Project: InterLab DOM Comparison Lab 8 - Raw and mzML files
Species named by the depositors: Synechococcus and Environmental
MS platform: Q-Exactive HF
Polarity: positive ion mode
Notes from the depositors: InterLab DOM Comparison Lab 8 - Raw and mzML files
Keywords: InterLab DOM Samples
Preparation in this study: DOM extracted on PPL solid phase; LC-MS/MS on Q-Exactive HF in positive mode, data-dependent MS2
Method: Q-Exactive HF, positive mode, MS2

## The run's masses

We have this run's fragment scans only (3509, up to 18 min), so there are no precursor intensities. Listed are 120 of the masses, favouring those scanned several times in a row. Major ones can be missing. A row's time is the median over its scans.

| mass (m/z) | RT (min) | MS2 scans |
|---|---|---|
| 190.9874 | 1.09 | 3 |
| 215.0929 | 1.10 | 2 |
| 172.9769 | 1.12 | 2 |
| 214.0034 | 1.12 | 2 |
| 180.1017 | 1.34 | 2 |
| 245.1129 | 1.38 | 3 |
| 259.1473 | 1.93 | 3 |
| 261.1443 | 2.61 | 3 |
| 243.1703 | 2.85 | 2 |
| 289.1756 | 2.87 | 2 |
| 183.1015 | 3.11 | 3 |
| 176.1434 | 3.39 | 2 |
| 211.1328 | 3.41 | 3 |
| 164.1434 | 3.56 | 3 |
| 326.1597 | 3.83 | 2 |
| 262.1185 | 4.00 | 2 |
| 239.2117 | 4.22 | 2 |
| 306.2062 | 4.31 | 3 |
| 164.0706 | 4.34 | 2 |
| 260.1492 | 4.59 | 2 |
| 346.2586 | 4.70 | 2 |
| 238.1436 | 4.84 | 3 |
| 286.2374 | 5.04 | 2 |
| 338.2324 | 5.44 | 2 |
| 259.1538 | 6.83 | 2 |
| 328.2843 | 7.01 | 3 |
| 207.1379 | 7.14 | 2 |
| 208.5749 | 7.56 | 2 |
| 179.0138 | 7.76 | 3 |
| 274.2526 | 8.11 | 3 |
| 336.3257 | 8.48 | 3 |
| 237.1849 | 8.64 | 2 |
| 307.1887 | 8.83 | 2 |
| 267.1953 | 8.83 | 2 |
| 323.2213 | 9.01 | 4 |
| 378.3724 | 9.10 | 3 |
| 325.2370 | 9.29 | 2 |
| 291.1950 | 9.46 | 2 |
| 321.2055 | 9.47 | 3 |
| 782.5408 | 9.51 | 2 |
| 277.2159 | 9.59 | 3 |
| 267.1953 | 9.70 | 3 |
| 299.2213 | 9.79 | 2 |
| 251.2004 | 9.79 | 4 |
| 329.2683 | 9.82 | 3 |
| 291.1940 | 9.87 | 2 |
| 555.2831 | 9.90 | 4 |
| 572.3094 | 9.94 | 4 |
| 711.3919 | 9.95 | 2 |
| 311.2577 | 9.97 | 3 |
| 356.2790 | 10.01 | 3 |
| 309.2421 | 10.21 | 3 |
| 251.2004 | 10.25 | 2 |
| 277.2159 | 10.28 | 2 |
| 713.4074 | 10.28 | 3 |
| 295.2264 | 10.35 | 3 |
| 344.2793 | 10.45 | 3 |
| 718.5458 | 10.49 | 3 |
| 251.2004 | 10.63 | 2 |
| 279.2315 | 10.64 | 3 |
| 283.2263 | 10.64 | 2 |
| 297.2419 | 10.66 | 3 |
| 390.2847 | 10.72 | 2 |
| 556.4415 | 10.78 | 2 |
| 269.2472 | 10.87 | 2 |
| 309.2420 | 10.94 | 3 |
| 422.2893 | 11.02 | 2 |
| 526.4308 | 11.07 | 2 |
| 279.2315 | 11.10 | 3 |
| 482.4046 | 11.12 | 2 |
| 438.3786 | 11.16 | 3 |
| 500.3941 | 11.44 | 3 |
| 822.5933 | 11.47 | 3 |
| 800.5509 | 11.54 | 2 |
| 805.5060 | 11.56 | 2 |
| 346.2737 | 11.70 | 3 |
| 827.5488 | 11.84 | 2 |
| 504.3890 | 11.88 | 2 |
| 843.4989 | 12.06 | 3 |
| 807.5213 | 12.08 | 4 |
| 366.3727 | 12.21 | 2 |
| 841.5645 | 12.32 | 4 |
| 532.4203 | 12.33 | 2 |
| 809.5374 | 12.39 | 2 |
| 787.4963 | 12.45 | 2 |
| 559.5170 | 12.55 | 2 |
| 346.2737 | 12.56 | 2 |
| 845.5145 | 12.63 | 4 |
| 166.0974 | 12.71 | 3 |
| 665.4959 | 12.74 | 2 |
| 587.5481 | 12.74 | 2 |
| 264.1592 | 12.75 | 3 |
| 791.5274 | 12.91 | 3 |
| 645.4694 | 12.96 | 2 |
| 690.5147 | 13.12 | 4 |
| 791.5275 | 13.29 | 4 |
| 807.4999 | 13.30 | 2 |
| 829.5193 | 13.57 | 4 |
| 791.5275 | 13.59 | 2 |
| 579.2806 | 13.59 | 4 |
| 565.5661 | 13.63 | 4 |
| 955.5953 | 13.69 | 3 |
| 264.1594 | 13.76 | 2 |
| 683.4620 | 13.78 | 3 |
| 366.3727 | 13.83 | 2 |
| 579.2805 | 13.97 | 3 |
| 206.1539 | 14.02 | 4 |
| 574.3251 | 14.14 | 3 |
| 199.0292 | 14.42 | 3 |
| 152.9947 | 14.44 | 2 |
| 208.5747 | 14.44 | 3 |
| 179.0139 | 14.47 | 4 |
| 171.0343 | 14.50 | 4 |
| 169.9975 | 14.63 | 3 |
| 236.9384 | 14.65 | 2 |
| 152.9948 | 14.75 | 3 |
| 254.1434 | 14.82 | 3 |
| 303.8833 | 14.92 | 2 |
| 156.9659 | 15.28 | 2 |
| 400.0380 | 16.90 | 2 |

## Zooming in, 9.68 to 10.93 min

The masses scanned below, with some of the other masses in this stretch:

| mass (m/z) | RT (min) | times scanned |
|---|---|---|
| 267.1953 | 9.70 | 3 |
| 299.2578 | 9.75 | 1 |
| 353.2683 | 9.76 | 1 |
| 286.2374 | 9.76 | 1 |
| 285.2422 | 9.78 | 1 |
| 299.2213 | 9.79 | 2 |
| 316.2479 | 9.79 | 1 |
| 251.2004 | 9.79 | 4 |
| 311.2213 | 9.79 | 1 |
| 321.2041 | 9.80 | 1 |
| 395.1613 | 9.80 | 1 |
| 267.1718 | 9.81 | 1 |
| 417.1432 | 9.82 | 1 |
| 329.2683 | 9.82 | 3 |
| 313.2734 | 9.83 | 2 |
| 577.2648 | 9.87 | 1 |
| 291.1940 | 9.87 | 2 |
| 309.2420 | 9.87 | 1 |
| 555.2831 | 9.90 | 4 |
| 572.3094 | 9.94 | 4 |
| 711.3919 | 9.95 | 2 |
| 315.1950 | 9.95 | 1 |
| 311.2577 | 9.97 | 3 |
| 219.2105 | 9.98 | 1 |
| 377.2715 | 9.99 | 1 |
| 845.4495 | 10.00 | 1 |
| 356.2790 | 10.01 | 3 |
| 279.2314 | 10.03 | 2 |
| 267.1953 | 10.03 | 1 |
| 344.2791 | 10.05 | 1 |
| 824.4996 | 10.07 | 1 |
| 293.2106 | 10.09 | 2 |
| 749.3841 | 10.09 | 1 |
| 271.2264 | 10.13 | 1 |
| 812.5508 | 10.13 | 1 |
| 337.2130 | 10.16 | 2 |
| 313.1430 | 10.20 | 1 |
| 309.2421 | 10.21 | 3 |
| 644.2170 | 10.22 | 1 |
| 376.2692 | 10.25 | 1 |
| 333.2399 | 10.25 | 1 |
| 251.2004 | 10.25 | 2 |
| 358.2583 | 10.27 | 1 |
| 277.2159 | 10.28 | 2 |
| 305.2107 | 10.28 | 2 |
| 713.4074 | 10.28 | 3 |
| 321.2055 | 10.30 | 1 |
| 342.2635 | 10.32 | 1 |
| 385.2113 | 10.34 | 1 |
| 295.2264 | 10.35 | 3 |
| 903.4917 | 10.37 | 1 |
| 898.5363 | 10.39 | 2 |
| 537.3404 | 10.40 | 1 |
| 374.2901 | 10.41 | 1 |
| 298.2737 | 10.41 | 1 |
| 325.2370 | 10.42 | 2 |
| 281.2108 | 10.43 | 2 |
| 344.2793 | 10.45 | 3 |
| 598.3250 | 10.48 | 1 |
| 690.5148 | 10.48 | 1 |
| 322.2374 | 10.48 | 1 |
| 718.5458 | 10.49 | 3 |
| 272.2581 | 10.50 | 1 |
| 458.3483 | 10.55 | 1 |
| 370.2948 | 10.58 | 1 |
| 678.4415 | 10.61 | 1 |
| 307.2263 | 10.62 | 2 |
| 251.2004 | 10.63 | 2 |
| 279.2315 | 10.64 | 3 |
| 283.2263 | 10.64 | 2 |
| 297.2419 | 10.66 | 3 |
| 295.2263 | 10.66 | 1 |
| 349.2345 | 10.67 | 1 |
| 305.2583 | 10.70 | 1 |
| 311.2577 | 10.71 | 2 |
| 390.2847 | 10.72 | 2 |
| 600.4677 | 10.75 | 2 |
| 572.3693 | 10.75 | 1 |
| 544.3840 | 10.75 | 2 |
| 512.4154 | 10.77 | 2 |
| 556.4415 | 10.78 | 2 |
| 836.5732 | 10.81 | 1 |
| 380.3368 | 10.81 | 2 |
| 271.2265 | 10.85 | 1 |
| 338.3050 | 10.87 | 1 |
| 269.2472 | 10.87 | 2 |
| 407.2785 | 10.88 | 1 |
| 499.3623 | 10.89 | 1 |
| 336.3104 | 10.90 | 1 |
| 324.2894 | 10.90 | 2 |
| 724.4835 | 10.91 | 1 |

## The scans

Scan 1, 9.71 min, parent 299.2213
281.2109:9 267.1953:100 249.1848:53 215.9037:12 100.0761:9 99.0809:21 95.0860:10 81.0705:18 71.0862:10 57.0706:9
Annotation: C17H31O4+; most likely C17H30O4 as [M+H]+. No structure assigned.
Peaks: 57.0706 C4H9+ | 71.0862 C5H11+ | 81.0705 C6H9+ | 95.0860 C7H11+ | 99.0809 C6H11O+ | 249.1848 C16H25O2+ | 267.1953 C16H27O3+ (loss of CH4O) | 281.2109 C17H29O3+ (loss of H2O)

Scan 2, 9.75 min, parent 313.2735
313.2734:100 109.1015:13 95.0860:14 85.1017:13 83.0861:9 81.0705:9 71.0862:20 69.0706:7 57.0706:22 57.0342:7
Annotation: A weak lead: MG 16:0, C19H38O4, [M+H-H2O]+.
Peaks: 57.0342 C3H5O+ | 57.0706 C4H9+ | 69.0706 C5H9+ | 71.0862 C5H11+ | 81.0705 C6H9+ | 83.0861 C6H11+ | 85.1017 C6H13+ | 95.0860 C7H11+ | 109.1015 C8H13+ | 313.2734 C19H37O3+ precursor

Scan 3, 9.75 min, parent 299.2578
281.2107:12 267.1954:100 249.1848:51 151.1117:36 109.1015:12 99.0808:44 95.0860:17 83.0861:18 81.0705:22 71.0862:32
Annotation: C18H35O3+; most likely C18H34O3 as [M+H]+. No structure assigned.
Peaks: 71.0862 C5H11+ | 81.0705 C6H9+ | 83.0861 C6H11+ | 95.0860 C7H11+ | 99.0808 C6H11O+ | 109.1015 C8H13+ | 151.1117 C10H15O+

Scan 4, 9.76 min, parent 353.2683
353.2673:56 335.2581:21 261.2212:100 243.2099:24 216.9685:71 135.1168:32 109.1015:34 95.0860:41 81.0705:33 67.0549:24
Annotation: A weak lead: MG 18:3, C21H36O4, [M+H]+.
Peaks: 67.0549 C5H7+ | 81.0705 C6H9+ | 95.0860 C7H11+ | 109.1015 C8H13+ | 135.1168 C10H15+ | 261.2212 C18H29O+ (loss of C3H8O3) | 335.2581 C21H35O3+ (loss of H2O) | 353.2673 C21H37O4+ precursor

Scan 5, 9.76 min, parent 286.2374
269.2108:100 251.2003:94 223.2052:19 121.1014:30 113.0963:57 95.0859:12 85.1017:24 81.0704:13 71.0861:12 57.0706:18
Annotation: C16H32NO3+; most likely C16H28O3 as [M+NH4]+. No structure assigned.
Peaks: 57.0706 C4H9+ | 71.0861 C5H11+ | 81.0704 C6H9+ | 85.1017 C6H13+ | 95.0859 C7H11+ | 113.0963 C7H13O+ | 121.1014 C9H13+ | 223.2052 C15H27O+ (loss of CH5NO2) | 251.2003 C16H27O2+ (loss of H2O + NH3) | 269.2108 C16H29O3+ (loss of NH3)

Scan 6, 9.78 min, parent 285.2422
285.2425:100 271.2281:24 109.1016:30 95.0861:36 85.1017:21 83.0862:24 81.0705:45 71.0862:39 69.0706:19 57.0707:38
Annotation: Ion formula C17H33O3+; adduct and structure open.
Peaks: 57.0707 C4H9+ | 69.0706 C5H9+ | 71.0862 C5H11+ | 81.0705 C6H9+ | 83.0862 C6H11+ | 85.1017 C6H13+ | 95.0861 C7H11+ | 109.1016 C8H13+ | 271.2281 C16H31O3+ (loss of CH2) | 285.2425 C17H33O3+ precursor

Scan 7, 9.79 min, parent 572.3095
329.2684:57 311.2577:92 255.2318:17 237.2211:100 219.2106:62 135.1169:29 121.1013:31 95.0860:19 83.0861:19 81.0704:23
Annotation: Likely the lipid SQMG 16:1 (C25H46O11S, [M+NH4]+).
Peaks: 81.0704 C6H9+ | 83.0861 C6H11+ | 95.0860 C7H11+ | 121.1013 C9H13+ | 135.1169 C10H15+ | 219.2106 C16H27+ | 237.2211 C16H29O+ | 255.2318 C16H31O2+ | 311.2577 C19H35O3+ | 329.2684 C19H37O4+

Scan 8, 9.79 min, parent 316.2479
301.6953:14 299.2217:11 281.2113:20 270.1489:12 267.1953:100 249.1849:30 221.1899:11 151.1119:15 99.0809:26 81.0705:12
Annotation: Comes out with scan 1, and together they fit one molecule, C17H30O4, as [M+H]+ there and [M+NH4]+ here. So this ion is probably C17H34NO4+.
Peaks: 81.0705 C6H9+ | 99.0809 C6H11O+ | 151.1119 C10H15O+ | 221.1899 C15H25O+ | 249.1849 C16H25O2+ | 267.1953 C16H27O3+ | 281.2113 C17H29O3+ (loss of H2O + NH3) | 299.2217 C17H31O4+ (loss of NH3)

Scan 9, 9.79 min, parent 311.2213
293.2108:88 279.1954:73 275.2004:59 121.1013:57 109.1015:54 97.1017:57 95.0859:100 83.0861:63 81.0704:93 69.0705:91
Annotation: Ion formula C18H31O4+; adduct and structure open.
Peaks: 69.0705 C5H9+ | 81.0704 C6H9+ | 83.0861 C6H11+ | 95.0859 C7H11+ | 97.1017 C7H13+ | 109.1015 C8H13+ | 121.1013 C9H13+ | 275.2004 C18H27O2+ (loss of 2 H2O) | 279.1954 C17H27O3+ (loss of CH4O) | 293.2108 C18H29O3+ (loss of H2O)

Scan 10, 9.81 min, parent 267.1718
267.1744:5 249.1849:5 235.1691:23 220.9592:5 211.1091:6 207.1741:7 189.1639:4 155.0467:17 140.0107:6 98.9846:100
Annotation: Tentatively Tributyl phosphate, CCCCOP(=O)(OCCCC)OCCCC (C12H27O4P, [M+H]+). Likely class: Organic phosphoric acids and derivatives.
Ranked candidates for C12H27O4P [M+H]+: Tributyl phosphate, CCCCOP(=O)(OCCCC)OCCCC 61% | Triisobutyl phosphate, CC(C)COP(=O)(OCC(C)C)OCC(C)C 9% | other 30%
Peaks: 98.9846 H4O4P+ | 155.0467 C4H12O4P+ | 211.1091 C8H20O4P+ (loss of C4H8) | 267.1744 C12H28O4P+ precursor

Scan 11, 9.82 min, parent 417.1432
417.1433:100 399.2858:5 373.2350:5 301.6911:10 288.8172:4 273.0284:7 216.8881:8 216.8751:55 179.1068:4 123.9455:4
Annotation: Ion formula C20H27NaO6P+; adduct and structure open. This ion alone may not settle the call.

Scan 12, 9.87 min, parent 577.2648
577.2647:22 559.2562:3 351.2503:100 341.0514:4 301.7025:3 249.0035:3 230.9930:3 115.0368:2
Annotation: Elutes with scan 7, and the two masses fit one molecule, C25H46O11S, as [M+NH4]+ there and [M+Na]+ here. That would make the ion C25H46NaO11S+.
Peaks: 351.2503 C19H36NaO4+ | 577.2647 C25H46NaO11S+ precursor

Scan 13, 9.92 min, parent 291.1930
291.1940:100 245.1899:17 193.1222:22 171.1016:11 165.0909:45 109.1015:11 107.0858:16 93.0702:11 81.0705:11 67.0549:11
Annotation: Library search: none. No confident formula. Small ions: 171.1016 C9H15O3+, 109.1015 C8H13+, 107.0858 C8H11+, 93.0702 C7H9+, 81.0705 C6H9+.

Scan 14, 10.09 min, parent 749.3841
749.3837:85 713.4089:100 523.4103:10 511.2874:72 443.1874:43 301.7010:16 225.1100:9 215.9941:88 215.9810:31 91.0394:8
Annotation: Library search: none. No confident formula. Neutral losses: HCl to 713.4089. Small ions: 91.0394 C3H7O3+.

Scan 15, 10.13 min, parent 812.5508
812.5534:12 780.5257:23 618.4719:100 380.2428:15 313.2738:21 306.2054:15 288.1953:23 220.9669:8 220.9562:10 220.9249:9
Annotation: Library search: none. No confident formula. Neutral losses: CH4O to 780.5257.

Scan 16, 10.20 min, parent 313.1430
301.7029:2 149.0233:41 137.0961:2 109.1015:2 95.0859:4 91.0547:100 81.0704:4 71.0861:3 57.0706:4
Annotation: [M+H]+ of C19H20O4: Benzyl butyl phthalate, CCCCOC(=O)c1ccccc1C(=O)OCc1ccccc1, or an isomer much like it. Likely class: Benzene and substituted derivatives.
Peaks: 57.0706 C4H9+ | 91.0547 C7H7+ | 95.0859 C7H11+ | 149.0233 C8H5O3+

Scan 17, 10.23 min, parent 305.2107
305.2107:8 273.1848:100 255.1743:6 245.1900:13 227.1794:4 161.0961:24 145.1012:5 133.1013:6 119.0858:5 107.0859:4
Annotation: Ion formula C19H29O3+; adduct and structure open.
Peaks: 119.0858 C9H11+ | 133.1013 C10H13+ | 145.1012 C11H13+ | 161.0961 C11H13O+ | 227.1794 C17H23+ (loss of C2H6O3) | 245.1900 C17H25O+ (loss of C2H4O2) | 255.1743 C18H23O+ | 273.1848 C18H25O2+ (loss of CH4O) | 305.2107 C19H29O3+ precursor

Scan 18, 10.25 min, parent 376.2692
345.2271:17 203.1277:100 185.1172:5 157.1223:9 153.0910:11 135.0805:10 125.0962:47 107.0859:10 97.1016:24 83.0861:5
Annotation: Ion formula C19H38NO6+; adduct and structure open. Likely class: Fatty Acyls.
Peaks: 83.0861 C6H11+ | 97.1016 C7H13+ | 107.0859 C8H11+ | 125.0962 C8H13O+ | 135.0805 C9H11O+ | 153.0910 C9H13O2+ | 157.1223 C9H17O2+ | 185.1172 C10H17O3+ | 203.1277 C10H19O4+ | 345.2271 C18H33O6+ (loss of CH5N)

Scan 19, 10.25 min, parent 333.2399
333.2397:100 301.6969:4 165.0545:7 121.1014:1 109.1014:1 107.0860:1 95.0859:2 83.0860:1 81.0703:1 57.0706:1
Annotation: Ion formula probably C19H34NaO3+. This ion alone may not settle the call.

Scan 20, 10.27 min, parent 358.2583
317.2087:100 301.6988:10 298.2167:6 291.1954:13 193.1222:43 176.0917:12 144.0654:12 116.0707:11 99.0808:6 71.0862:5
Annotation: Ion formula C19H36NO5+; adduct and structure open. This ion alone may not settle the call.

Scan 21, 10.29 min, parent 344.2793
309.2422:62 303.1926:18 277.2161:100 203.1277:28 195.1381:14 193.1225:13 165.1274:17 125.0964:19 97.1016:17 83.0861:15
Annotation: Ion formula C19H38NO4+; adduct and structure open.
Peaks: 83.0861 C6H11+ | 97.1016 C7H13+ | 125.0964 C8H13O+ | 165.1274 C11H17O+ | 203.1277 C10H19O4+ | 277.2161 C18H29O2+ | 309.2422 C19H33O3+ (loss of H2O + NH3)

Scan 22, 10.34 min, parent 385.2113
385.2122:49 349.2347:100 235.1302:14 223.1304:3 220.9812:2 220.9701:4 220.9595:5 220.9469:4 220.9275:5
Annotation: C19H35ClNaO4+; most likely C19H35ClO4 as [M+Na]+. No structure assigned.
Peaks: 235.1302 C12H20NaO3+ | 349.2347 C19H34NaO4+ (loss of HCl) | 385.2122 C19H35ClNaO4+ precursor

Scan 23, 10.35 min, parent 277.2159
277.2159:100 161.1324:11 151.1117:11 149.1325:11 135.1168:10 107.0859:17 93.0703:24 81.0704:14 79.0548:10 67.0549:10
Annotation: Ion formula C18H29O2+; adduct and structure open. May be an in-source fragment.
Peaks: 67.0549 C5H7+ | 79.0548 C6H7+ | 81.0704 C6H9+ | 93.0703 C7H9+ | 107.0859 C8H11+ | 135.1168 C10H15+ | 149.1325 C11H17+ | 151.1117 C10H15O+ | 161.1324 C12H17+ | 277.2159 C18H29O2+ precursor

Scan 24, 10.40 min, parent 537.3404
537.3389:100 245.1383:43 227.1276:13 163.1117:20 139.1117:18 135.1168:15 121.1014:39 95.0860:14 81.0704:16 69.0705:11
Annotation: C28H50NaO8+; most likely C28H50O8 as [M+Na]+. No structure assigned. This ion alone may not settle the call.
Peaks: 69.0705 C5H9+ | 81.0704 C6H9+ | 95.0860 C7H11+ | 121.1014 C9H13+ | 135.1168 C10H15+ | 139.1117 C9H15O+ | 163.1117 C11H15O+ | 227.1276 C12H19O4+ | 245.1383 C12H21O5+ | 537.3389 C28H50NaO8+ precursor

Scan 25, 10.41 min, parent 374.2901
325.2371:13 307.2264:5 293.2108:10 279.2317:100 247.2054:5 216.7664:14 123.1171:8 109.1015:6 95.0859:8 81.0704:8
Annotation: C20H40NO5+; most likely C20H36O5 as [M+NH4]+. No structure assigned.
Peaks: 81.0704 C6H9+ | 95.0859 C7H11+ | 109.1015 C8H13+ | 123.1171 C9H15+ | 247.2054 C17H27O+ | 279.2317 C18H31O2+ | 293.2108 C18H29O3+ | 307.2264 C19H31O3+ | 325.2371 C19H33O4+

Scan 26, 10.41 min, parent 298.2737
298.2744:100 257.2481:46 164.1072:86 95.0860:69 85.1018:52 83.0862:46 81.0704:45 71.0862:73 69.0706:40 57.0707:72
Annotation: Ion formula C18H36NO2+; adduct and structure open.
Peaks: 57.0707 C4H9+ | 69.0706 C5H9+ | 71.0862 C5H11+ | 81.0704 C6H9+ | 83.0862 C6H11+ | 85.1018 C6H13+ | 95.0860 C7H11+ | 257.2481 C16H33O2+ (loss of C2H3N) | 298.2744 C18H36NO2+ precursor

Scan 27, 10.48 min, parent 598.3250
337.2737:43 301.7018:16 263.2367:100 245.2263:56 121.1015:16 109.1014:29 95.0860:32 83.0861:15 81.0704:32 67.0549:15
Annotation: A weak lead: SQMG 18:2, C27H48O11S, [M+NH4]+.
Peaks: 67.0549 C5H7+ | 81.0704 C6H9+ | 83.0861 C6H11+ | 95.0860 C7H11+ | 109.1014 C8H13+ | 121.1015 C9H13+ | 245.2263 C18H29+ | 263.2367 C18H31O+ | 337.2737 C21H37O3+

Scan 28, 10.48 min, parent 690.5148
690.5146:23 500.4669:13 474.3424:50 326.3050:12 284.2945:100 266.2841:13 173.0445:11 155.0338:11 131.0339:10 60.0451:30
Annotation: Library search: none. Tentative formulas, best first: C37H72NO10+, score 0.90. Top candidate: [M+H]+ of C37H71NO10. If C37H72NO10+: peaks explained: 500.4669 C30H62NO4+, 474.3424 C25H48NO7+, 326.3050 C20H40NO2+, 284.2945 C18H38NO+, 266.2841 C18H36N+, 173.0445 C7H9O5+, 155.0338 C7H7O4+, 131.0339 C5H7O4+, 60.0451 C2H6NO+.

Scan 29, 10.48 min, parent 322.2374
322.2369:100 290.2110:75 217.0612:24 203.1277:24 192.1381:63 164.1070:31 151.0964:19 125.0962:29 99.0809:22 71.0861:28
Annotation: C19H32NO3+; most likely C19H31NO3 as [M+H]+. No structure assigned.
Peaks: 71.0861 C5H11+ | 99.0809 C6H11O+ | 125.0962 C8H13O+ | 164.1070 C10H14NO+ | 192.1381 C12H18NO+ | 290.2110 C18H28NO2+ (loss of CH4O) | 322.2369 C19H32NO3+ precursor

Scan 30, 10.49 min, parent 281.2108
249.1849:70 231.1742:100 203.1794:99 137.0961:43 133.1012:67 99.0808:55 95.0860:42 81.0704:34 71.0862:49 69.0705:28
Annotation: Ion formula C17H29O3+; adduct and structure open.
Peaks: 69.0705 C5H9+ | 71.0862 C5H11+ | 81.0704 C6H9+ | 95.0860 C7H11+ | 99.0808 C6H11O+ | 133.1012 C10H13+ | 137.0961 C9H13O+ | 203.1794 C15H23+ (loss of C2H6O3) | 231.1742 C16H23O+ | 249.1849 C16H25O2+ (loss of CH4O)

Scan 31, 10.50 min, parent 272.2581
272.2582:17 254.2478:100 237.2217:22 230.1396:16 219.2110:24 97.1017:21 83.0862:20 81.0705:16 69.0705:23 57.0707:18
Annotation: Ion formula C16H34NO2+; adduct and structure open.
Peaks: 57.0707 C4H9+ | 69.0705 C5H9+ | 81.0705 C6H9+ | 83.0862 C6H11+ | 97.1017 C7H13+ | 219.2110 C16H27+ (loss of 2 H2O + NH3) | 237.2217 C16H29O+ (loss of H2O + NH3) | 254.2478 C16H32NO+ (loss of H2O) | 272.2582 C16H34NO2+ precursor

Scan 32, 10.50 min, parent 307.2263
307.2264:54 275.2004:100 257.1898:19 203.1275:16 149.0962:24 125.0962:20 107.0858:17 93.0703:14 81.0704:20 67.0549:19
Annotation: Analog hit: FA 18:2;O3 | [M+H-2H2O]+ | delta +14.0157 | +CH2. Ion formula C19H31O3+. Most simply one more CH2 (methylated form or homolog), position undetermined. The scaffold is a hypothesis.
Peaks: 67.0549 C5H7+ | 81.0704 C6H9+ | 93.0703 C7H9+ | 107.0858 C8H11+ | 125.0962 C8H13O+ | 149.0962 C10H13O+ | 257.1898 C18H25O+ | 275.2004 C18H27O2+ (loss of CH4O) | 307.2264 C19H31O3+ precursor

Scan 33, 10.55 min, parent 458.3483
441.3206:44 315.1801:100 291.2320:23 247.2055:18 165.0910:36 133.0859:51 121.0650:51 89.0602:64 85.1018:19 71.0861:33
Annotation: Ion formula C25H48NO6+; adduct and structure open. Likely class: Benzene and substituted derivatives.
Peaks: 71.0861 C5H11+ | 85.1018 C6H13+ | 121.0650 C8H9O+ | 165.0910 C10H13O2+ | 247.2055 C17H27O+ | 315.1801 C16H27O6+ | 441.3206 C25H45O6+ (loss of NH3)

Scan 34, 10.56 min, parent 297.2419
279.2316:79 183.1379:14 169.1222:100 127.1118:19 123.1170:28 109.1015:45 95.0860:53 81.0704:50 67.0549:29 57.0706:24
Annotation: Ion formula C18H33O3+; adduct and structure open.
Peaks: 57.0706 C4H9+ | 67.0549 C5H7+ | 81.0704 C6H9+ | 95.0860 C7H11+ | 109.1015 C8H13+ | 123.1170 C9H15+ | 127.1118 C8H15O+ | 169.1222 C10H17O2+ | 183.1379 C11H19O2+ | 279.2316 C18H31O2+ (loss of H2O)

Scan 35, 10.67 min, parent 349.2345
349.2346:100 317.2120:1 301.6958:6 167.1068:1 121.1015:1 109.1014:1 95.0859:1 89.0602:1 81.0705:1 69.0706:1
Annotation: C19H34NaO4+; most likely C19H34O4 as [M+Na]+. No structure assigned. This ion alone may not settle the call.
Peaks: 69.0706 C5H9+ | 81.0705 C6H9+ | 95.0859 C7H11+ | 109.1014 C8H13+ | 121.1015 C9H13+ | 167.1068 C10H15O2+ | 349.2346 C19H34NaO4+ precursor

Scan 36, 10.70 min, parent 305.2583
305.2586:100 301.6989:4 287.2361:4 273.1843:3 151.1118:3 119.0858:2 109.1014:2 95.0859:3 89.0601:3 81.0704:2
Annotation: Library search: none. No confident formula. Small ions: 151.1118 C10H15O+, 119.0858 C9H11+, 109.1014 C8H13+, 95.0859 C7H11+, 89.0601 C4H9O2+, 81.0704 C6H9+. Commonly read as 89.0601 (polyethylene glycol unit), though other structures fit.

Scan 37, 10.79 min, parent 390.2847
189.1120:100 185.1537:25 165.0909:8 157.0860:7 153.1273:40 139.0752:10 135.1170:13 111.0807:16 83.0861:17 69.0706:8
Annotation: Ion formula C20H40NO6+; adduct and structure open. Likely class: Fatty Acyls.
Peaks: 69.0706 C5H9+ | 83.0861 C6H11+ | 111.0807 C7H11O+ | 135.1170 C10H15+ | 139.0752 C8H11O2+ | 153.1273 C10H17O+ | 157.0860 C8H13O3+ | 165.0909 C10H13O2+ | 185.1537 C11H21O2+ | 189.1120 C9H17O4+

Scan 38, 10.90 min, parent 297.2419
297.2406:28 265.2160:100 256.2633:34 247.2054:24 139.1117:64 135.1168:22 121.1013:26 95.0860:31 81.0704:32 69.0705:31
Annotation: A weak lead: FA 17:2;O methyl ester, C18H32O3, [M+H]+.
Peaks: 69.0705 C5H9+ | 81.0704 C6H9+ | 95.0860 C7H11+ | 121.1013 C9H13+ | 135.1168 C10H15+ | 139.1117 C9H15O+ | 247.2054 C17H27O+ | 265.2160 C17H29O2+ (loss of CH4O) | 297.2406 C18H33O3+ precursor

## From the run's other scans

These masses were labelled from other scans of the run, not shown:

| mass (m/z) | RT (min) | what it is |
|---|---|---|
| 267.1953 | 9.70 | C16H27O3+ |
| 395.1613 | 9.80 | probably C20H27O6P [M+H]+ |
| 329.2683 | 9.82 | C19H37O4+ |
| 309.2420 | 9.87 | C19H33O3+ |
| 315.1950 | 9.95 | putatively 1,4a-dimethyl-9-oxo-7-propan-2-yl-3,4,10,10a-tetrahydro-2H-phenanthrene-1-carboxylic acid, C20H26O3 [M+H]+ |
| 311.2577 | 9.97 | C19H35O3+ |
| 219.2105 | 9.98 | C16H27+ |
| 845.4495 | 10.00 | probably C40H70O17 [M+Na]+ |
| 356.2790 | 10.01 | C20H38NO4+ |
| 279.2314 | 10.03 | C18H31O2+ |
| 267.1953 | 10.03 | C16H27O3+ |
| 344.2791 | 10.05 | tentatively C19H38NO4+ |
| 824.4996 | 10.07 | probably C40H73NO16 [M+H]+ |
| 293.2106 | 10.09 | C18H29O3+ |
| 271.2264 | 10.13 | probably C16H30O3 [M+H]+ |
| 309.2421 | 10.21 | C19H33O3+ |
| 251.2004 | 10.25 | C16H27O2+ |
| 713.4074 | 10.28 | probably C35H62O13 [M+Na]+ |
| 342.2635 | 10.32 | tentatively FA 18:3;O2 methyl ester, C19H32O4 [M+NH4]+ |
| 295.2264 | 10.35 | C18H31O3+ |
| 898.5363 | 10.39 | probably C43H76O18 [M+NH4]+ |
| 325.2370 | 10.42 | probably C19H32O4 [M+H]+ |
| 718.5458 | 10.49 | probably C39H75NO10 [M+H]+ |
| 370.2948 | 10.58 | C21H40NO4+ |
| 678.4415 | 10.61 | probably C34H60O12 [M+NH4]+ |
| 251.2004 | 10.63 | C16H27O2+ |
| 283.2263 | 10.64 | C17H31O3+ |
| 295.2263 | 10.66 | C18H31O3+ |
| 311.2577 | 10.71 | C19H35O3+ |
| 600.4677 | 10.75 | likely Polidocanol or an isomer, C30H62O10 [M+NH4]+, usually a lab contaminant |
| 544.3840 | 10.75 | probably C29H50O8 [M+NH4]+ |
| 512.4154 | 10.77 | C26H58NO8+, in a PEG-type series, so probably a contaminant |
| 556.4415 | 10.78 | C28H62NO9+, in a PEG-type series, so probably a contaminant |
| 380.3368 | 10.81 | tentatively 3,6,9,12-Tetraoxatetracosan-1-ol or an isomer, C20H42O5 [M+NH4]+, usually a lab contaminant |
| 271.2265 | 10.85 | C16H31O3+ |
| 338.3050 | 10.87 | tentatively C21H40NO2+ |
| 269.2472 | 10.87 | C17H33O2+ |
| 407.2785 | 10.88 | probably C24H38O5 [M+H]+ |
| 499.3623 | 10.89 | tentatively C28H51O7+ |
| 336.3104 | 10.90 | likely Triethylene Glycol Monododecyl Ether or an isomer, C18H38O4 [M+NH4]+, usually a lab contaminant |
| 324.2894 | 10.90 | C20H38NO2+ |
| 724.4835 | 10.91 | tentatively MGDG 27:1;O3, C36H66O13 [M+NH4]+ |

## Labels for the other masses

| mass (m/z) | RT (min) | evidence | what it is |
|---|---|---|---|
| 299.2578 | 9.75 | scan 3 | probably C18H34O3 [M+H]+ |
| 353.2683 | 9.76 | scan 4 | tentatively MG 18:3, C21H36O4 [M+H]+ |
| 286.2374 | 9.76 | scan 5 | probably C16H28O3 [M+NH4]+ |
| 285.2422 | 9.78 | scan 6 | C17H33O3+ |
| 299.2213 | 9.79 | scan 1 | probably C17H30O4 [M+H]+ |
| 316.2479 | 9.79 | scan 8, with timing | probably [M+NH4]+ of the molecule that gives 299.2213 (C17H30O4) |
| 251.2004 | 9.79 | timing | probably [M+H-H2O]+ of the molecule that gives 286.2374 (C16H28O3) |
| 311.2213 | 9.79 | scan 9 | C18H31O4+ |
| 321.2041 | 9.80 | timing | probably [M+Na]+ of the molecule that gives 299.2213 (C17H30O4) |
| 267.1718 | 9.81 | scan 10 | tentatively Tributyl phosphate, C12H27O4P [M+H]+, usually a lab contaminant |
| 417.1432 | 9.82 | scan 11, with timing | probably [M+Na]+ of the molecule that gives 395.1613 (C20H27O6P) |
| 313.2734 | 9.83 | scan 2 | tentatively MG 16:0, C19H38O4 [M+H-H2O]+ |
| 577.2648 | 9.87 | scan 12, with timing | probably [M+Na]+ of the molecule that gives 572.3094 (likely SQMG 16:1) |
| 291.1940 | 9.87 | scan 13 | unknown |
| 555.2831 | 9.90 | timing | probably [M+H]+ of the molecule that gives 572.3094 (likely SQMG 16:1) |
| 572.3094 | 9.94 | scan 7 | likely SQMG 16:1, C25H46O11S [M+NH4]+ |
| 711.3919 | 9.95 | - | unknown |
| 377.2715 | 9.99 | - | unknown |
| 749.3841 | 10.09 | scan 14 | unknown |
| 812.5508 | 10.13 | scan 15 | unknown |
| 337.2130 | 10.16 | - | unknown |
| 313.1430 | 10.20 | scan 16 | Benzyl butyl phthalate or an isomer, C19H20O4 [M+H]+, usually a lab contaminant |
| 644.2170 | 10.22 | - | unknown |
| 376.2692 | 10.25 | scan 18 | C19H38NO6+ |
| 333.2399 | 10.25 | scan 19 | tentatively C19H34NaO3+ |
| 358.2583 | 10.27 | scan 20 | probably C19H36NO5+ |
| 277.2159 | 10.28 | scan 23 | C18H29O2+ |
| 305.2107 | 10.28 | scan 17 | C19H29O3+ |
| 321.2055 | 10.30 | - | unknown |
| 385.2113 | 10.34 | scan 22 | probably C19H35ClO4 [M+Na]+ |
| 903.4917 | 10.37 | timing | probably [M+Na]+ of the molecule that gives 898.5363 (C43H76O18) |
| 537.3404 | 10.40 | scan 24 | probably C28H50O8 [M+Na]+ |
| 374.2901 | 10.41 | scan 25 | probably C20H36O5 [M+NH4]+ |
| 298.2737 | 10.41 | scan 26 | C18H36NO2+ |
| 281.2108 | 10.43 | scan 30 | C17H29O3+ |
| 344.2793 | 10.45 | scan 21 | C19H38NO4+ |
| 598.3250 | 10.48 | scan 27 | tentatively SQMG 18:2, C27H48O11S [M+NH4]+ |
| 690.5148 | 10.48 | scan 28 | unknown |
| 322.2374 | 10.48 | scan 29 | probably C19H31NO3 [M+H]+ |
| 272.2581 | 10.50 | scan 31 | C16H34NO2+ |
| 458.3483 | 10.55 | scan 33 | C25H48NO6+ |
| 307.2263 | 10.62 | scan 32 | C19H31O3+ |
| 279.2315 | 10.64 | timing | probably [M+H-H2O]+ of the molecule that gives 297.2419 (tentatively FA 17:2;O methyl ester) |
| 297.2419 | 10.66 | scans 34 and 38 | tentatively FA 17:2;O methyl ester, C18H32O3 [M+H]+ |
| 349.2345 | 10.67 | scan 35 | probably C19H34O4 [M+Na]+ |
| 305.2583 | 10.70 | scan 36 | unknown |
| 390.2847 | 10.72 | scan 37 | C20H40NO6+ |
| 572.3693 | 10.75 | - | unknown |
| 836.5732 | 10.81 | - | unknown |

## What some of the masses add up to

- At 9.76 min, 2 masses probably come from one molecule, C16H28O3: 286.2374 [M+NH4]+ and 251.2004 [M+H-H2O]+.
- At 9.79 min, 3 masses probably come from one molecule, C17H30O4: 299.2213 [M+H]+, 321.2041 [M+Na]+ and 316.2479 [M+NH4]+.
- At 9.80 min, 2 masses probably come from one molecule, C20H27O6P: 395.1613 [M+H]+ and 417.1432 [M+Na]+.
- At 9.94 min, 3 masses probably come from one molecule, likely SQMG 16:1 (C25H46O11S): 572.3094 [M+NH4]+, 555.2831 [M+H]+ and 577.2648 [M+Na]+.
- At 10.39 min, 2 masses probably come from one molecule, C43H76O18: 898.5363 [M+NH4]+ and 903.4917 [M+Na]+.
- At 10.66 min, 2 masses probably come from one molecule, tentatively FA 17:2;O methyl ester (C18H32O3): 297.2419 [M+H]+ and 279.2315 [M+H-H2O]+.